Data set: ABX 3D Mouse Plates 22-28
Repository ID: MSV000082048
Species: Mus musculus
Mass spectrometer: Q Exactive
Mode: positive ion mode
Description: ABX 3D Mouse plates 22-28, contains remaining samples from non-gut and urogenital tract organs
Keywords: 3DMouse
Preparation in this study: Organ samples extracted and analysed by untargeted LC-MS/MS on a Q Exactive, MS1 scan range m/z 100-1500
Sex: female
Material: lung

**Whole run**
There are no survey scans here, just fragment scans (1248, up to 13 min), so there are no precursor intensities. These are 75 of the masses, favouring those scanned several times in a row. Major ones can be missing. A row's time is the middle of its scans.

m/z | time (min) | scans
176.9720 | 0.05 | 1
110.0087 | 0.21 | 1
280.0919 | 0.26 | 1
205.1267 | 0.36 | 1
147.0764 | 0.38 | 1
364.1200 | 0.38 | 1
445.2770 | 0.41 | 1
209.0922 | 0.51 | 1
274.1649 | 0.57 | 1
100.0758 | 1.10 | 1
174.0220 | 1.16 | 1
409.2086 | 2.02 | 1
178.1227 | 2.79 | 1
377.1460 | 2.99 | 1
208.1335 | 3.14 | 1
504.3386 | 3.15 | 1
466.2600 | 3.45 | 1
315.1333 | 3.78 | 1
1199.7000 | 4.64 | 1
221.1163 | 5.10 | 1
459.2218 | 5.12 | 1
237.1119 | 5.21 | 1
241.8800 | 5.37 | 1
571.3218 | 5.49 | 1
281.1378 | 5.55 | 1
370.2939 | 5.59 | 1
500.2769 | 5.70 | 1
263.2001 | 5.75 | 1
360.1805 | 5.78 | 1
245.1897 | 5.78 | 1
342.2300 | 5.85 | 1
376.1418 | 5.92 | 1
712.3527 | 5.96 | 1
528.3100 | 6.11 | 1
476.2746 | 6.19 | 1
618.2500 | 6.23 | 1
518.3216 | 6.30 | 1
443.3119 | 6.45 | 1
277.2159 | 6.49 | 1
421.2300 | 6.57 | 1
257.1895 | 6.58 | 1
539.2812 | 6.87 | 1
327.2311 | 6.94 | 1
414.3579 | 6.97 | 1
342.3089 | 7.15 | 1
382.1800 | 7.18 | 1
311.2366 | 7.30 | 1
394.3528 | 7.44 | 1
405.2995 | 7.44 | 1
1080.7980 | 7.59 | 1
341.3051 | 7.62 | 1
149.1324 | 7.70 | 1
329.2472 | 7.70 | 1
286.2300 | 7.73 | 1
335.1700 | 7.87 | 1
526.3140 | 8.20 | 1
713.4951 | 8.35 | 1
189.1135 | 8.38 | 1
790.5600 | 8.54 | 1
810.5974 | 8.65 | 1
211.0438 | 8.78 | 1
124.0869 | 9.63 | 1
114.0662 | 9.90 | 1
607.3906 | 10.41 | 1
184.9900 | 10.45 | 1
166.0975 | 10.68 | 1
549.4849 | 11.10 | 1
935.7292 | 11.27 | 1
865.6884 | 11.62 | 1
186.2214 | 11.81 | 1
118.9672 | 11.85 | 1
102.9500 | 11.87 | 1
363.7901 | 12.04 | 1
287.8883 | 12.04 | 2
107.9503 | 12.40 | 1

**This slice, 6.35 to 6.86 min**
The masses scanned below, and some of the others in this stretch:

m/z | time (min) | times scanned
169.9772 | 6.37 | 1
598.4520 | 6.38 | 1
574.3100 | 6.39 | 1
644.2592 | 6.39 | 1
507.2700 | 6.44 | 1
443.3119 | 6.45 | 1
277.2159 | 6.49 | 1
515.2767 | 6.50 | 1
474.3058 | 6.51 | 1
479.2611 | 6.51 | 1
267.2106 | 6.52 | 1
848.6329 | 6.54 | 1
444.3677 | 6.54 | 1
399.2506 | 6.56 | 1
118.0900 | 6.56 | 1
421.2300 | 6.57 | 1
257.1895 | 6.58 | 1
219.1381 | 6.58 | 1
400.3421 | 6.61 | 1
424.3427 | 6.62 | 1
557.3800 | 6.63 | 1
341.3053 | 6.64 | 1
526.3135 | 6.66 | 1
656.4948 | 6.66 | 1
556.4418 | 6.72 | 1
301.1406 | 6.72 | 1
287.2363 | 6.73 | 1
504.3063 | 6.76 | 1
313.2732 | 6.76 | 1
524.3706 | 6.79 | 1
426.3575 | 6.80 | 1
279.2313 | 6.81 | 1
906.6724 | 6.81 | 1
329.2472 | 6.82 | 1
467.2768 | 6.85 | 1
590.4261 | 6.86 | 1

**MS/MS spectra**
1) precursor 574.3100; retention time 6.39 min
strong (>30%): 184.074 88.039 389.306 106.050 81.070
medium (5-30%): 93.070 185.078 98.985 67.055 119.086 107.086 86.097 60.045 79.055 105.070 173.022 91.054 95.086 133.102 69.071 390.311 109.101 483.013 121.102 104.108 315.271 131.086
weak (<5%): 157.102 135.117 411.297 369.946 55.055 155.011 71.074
Small ions: 133.102 C10H13+, 131.086 C10H11+, 121.102 C9H13+, 119.086 C9H11+, 109.101 C8H13+, 107.086 C8H11+, 106.050 C3H8NO3+, 105.070 C8H9+, 104.108 C5H14NO+, 95.086 C7H11+, 93.070 C7H9+, 91.054 C7H7+, 88.039 C3H6NO2+, 86.097 C5H12N+, 81.070 C6H9+, 79.055 C6H7+, 69.071 C5H9+, 67.055 C5H7+, 60.045 C2H6NO+. No formula scored well. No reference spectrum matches.

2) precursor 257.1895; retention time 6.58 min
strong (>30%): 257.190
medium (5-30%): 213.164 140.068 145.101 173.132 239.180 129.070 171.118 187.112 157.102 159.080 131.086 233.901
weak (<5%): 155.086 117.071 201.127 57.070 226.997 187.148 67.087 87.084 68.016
The ion is C18H25O+.
Peak formulas, by exact mass: 57.070 C4H9+ | 117.071 C9H9+ | 129.070 C10H9+ | 131.086 C10H11+ | 145.101 C11H13+ | 155.086 C12H11+ | 157.102 C12H13+ | 159.080 C11H11O+ loss of C7H14 | 171.118 C13H15+ loss of C5H10O | 173.132 C13H17+ loss of C5H8O | 187.112 C13H15O+ loss of C5H10 | 187.148 C14H19+ loss of C4H6O | 201.127 C14H17O+ loss of C4H8 | 213.164 C16H21+ loss of C2H4O | 239.180 C18H23+ loss of H2O | 257.190 C18H25O+ (precursor)

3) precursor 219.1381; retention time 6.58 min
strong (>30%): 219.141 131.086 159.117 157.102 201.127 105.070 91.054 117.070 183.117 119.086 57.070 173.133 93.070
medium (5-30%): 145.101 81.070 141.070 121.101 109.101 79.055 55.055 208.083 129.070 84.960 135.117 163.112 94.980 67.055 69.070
The ion is C14H19O2+.
Peak formulas, by exact mass: 55.055 C4H7+ | 57.070 C4H9+ | 67.055 C5H7+ | 69.070 C5H9+ | 79.055 C6H7+ | 81.070 C6H9+ | 91.054 C7H7+ | 93.070 C7H9+ | 105.070 C8H9+ | 109.101 C8H13+ | 117.070 C9H9+ | 119.086 C9H11+ | 121.101 C9H13+ loss of C5H6O2 | 129.070 C10H9+ loss of C4H10O2 | 131.086 C10H11+ loss of C4H8O2 | 135.117 C10H15+ loss of C4H4O2 | 141.070 C11H9+ | 145.101 C11H13+ loss of C3H6O2 | 157.102 C12H13+ loss of C2H6O2 | 159.117 C12H15+ loss of C2H4O2 | 163.112 C11H15O+ loss of C3H4O | 173.133 C13H17+ loss of CH2O2 | 183.117 C14H15+ loss of 2 H2O | 201.127 C14H17O+ loss of H2O

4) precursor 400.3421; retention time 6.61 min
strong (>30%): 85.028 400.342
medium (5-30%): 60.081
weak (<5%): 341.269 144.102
The ion is C23H46NO4+.
Peak formulas, by exact mass: 60.081 C3H10N+ | 85.028 C4H5O2+ | 341.269 C20H37O4+ loss of C3H9N | 400.342 C23H46NO4+ (precursor)

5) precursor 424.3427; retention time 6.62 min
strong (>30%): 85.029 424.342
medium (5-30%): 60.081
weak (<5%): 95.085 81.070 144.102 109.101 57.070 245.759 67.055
The ion is C25H46NO4+. Likely class: Fatty Acyls.
Peak formulas, by exact mass: 60.081 C3H10N+ | 85.029 C4H5O2+ | 95.085 C7H11+ | 424.342 C25H46NO4+ (precursor)

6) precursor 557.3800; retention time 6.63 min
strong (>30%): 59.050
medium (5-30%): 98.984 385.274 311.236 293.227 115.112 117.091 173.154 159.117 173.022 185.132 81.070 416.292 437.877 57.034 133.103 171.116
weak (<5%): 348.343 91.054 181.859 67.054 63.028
Small ions: 173.154 C10H21O2+, 171.116 C13H15+, 159.117 C12H15+, 117.091 C6H13O2+, 115.112 C7H15O+, 81.070 C6H9+, 59.050 C3H7O+, 57.034 C3H5O+. Candidate ion formulas, none certain: C32H54NaO6+, score 0.10. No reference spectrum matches.

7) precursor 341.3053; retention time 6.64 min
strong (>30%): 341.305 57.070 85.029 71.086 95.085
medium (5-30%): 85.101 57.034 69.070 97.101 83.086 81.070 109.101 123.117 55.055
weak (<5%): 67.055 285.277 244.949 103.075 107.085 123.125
The ion is C21H41O3+. Likely class: Glycerolipids.
Peak formulas, by exact mass: 55.055 C4H7+ | 57.034 C3H5O+ | 57.070 C4H9+ | 67.055 C5H7+ | 69.070 C5H9+ | 71.086 C5H11+ | 81.070 C6H9+ | 83.086 C6H11+ | 85.029 C4H5O2+ | 85.101 C6H13+ | 95.085 C7H11+ | 97.101 C7H13+ | 103.075 C5H11O2+ | 109.101 C8H13+ | 123.117 C9H15+ | 341.305 C21H41O3+ (precursor)

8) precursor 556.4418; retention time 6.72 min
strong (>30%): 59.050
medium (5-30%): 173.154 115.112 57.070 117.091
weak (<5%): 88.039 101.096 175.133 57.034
Likely formula C28H58O9 ([M+NH4]+, ion C28H62NO9+).
Peak formulas, by exact mass: 57.070 C4H9+ | 59.050 C3H7O+ | 115.112 C7H15O+ | 117.091 C6H13O2+ | 173.154 C10H21O2+
Possible structures for C28H58O9 [M+NH4]+ (probability): 0.49 CCCCOCC(C)OCC(C)OCC(C)OCC(C)OCC(C)OCC(C)OCC(C)OCC(C)O | 0.08 CCCCOC(C)COC(C)COC(C)COC(C)COC(C)COC(C)COC(C)COC(C)CO | 0.43 other

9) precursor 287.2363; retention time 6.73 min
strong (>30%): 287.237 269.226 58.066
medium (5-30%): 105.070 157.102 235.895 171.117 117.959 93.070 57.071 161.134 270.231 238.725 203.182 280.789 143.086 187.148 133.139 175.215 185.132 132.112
The ion is C20H31O+.
Peak formulas, by exact mass: 57.071 C4H9+ | 93.070 C7H9+ | 105.070 C8H9+ | 143.086 C11H11+ | 157.102 C12H13+ | 171.117 C13H15+ | 185.132 C14H17+ | 187.148 C14H19+ | 269.226 C20H29+ loss of H2O | 287.237 C20H31O+ (precursor)

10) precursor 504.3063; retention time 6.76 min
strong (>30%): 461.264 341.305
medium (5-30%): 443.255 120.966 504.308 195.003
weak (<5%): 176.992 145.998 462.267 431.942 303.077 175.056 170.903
C23H48NO7P, seen as [M+Na]+: LPE 18:0. (lysophosphatidylethanolamine).
Peak formulas, by exact mass: 145.998 C2H6NNaO3P+ | 176.992 C3H7NaO5P+ | 195.003 C3H9NaO6P+ | 341.305 C21H41O3+ | 443.255 C21H41NaO6P+ loss of C2H7NO | 461.264 C21H43NaO7P+ loss of C2H5N | 504.308 C23H48NNaO7P+ (precursor)

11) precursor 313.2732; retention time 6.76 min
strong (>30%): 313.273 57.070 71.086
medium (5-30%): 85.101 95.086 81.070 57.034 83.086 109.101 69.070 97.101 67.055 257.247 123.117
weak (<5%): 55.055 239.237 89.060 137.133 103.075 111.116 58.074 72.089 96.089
The ion is C19H37O3+.
Peak formulas, by exact mass: 55.055 C4H7+ | 57.034 C3H5O+ | 57.070 C4H9+ | 67.055 C5H7+ | 69.070 C5H9+ | 71.086 C5H11+ | 81.070 C6H9+ | 83.086 C6H11+ | 85.101 C6H13+ | 95.086 C7H11+ | 97.101 C7H13+ | 103.075 C5H11O2+ | 109.101 C8H13+ | 111.116 C8H15+ | 123.117 C9H15+ | 137.133 C10H17+ | 239.237 C16H31O+ loss of C3H6O2 | 257.247 C16H33O2+ loss of C3H4O | 313.273 C19H37O3+ (precursor)

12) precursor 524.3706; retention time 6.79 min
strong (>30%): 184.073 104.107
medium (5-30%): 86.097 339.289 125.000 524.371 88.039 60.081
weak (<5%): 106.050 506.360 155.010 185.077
Lipid: LPC 18:0 (C26H54NO7P, [M+H]+).
Peak formulas, by exact mass: 60.081 C3H10N+ | 86.097 C5H12N+ | 88.039 C3H6NO2+ | 104.107 C5H14NO+ | 125.000 C2H6O4P+ | 184.073 C5H15NO4P+ | 339.289 C21H39O3+ | 524.371 C26H55NO7P+ (precursor)

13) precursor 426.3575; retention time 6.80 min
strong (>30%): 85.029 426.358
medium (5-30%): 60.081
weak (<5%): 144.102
The ion is C25H48NO4+.
Peak formulas, by exact mass: 60.081 C3H10N+ | 85.029 C4H5O2+ | 426.358 C25H48NO4+ (precursor)

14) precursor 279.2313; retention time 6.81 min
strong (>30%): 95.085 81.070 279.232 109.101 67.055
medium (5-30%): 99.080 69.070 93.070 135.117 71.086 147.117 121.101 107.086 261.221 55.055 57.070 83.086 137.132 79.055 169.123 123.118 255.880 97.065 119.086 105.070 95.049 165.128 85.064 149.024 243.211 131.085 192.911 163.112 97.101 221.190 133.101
The ion is C18H31O2+. Likely class: Fatty Acyls.
Peak formulas, by exact mass: 55.055 C4H7+ | 57.070 C4H9+ | 67.055 C5H7+ | 69.070 C5H9+ | 71.086 C5H11+ | 79.055 C6H7+ | 81.070 C6H9+ | 83.086 C6H11+ | 85.064 C5H9O+ | 93.070 C7H9+ | 95.049 C6H7O+ | 95.085 C7H11+ | 97.065 C6H9O+ | 97.101 C7H13+ | 99.080 C6H11O+ | 105.070 C8H9+ | 107.086 C8H11+ | 109.101 C8H13+ | 119.086 C9H11+ | 121.101 C9H13+ | 123.118 C9H15+ | 131.085 C10H11+ | 133.101 C10H13+ | 135.117 C10H15+ | 137.132 C10H17+ | 147.117 C11H15+ | 163.112 C11H15O+ | 165.128 C11H17O+ | 169.123 C10H17O2+ | 221.190 C15H25O+ loss of C3H6O | 243.211 C18H27+ loss of 2 H2O | 261.221 C18H29O+ loss of H2O | 279.232 C18H31O2+ (precursor)

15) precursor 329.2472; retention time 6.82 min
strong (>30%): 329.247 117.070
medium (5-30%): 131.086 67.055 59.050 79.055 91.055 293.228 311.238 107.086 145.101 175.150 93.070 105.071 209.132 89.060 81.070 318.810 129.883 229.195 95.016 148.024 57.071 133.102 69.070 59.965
The ion is C22H33O2+.
Peak formulas, by exact mass: 57.071 C4H9+ | 59.050 C3H7O+ | 67.055 C5H7+ | 69.070 C5H9+ | 79.055 C6H7+ | 81.070 C6H9+ | 91.055 C7H7+ | 93.070 C7H9+ | 105.071 C8H9+ | 107.086 C8H11+ | 117.070 C9H9+ | 131.086 C10H11+ | 133.102 C10H13+ | 145.101 C11H13+ | 229.195 C17H25+ | 293.228 C22H29+ loss of 2 H2O | 311.238 C22H31O+ loss of H2O | 329.247 C22H33O2+ (precursor)

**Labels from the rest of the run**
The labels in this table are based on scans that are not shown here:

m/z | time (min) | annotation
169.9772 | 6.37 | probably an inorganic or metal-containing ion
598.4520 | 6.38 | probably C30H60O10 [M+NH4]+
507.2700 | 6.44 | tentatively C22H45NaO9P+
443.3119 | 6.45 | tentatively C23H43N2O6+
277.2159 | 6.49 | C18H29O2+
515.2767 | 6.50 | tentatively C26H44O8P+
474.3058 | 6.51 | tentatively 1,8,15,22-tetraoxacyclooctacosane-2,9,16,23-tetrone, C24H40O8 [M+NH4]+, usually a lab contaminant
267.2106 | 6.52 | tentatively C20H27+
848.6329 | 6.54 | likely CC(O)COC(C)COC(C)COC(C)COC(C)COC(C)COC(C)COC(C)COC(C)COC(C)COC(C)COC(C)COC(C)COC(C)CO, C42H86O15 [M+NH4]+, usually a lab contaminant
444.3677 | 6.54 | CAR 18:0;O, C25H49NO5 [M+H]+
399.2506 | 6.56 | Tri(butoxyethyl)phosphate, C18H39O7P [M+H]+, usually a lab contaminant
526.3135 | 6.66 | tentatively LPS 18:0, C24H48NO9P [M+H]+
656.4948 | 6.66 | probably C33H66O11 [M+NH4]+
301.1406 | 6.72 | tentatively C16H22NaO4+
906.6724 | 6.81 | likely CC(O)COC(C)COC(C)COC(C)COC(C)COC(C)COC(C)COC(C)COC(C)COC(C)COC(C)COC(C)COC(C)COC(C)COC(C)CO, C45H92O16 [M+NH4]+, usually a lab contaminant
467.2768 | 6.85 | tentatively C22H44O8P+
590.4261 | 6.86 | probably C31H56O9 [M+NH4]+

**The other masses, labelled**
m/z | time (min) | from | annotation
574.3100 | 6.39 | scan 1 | no label
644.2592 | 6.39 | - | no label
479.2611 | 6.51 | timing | probably [M+Na]+ of the molecule that gives 474.3058 (C24H40O8), usually a lab contaminant
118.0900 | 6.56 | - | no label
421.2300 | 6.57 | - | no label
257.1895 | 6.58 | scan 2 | C18H25O+
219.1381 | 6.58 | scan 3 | C14H19O2+
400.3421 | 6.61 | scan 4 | C23H46NO4+
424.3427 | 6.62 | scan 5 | C25H46NO4+
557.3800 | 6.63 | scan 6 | no label
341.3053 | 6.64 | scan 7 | C21H41O3+
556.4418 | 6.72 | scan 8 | probably C28H58O9 [M+NH4]+, in a PEG-type series, so probably a contaminant
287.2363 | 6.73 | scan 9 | C20H31O+
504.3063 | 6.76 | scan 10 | putatively LPE 18:0, C23H48NO7P [M+Na]+
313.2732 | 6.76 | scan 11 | C19H37O3+
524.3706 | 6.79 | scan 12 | LPC 18:0, C26H54NO7P [M+H]+
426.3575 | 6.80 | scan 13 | C25H48NO4+
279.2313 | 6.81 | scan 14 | C18H31O2+
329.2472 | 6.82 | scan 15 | C22H33O2+

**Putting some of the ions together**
- At 6.51 min, 2 masses probably come from one molecule, tentatively 1,8,15,22-tetraoxacyclooctacosane-2,9,16,23-tetrone (C24H40O8), usually a lab contaminant: 474.3058 [M+NH4]+ and 479.2611 [M+Na]+.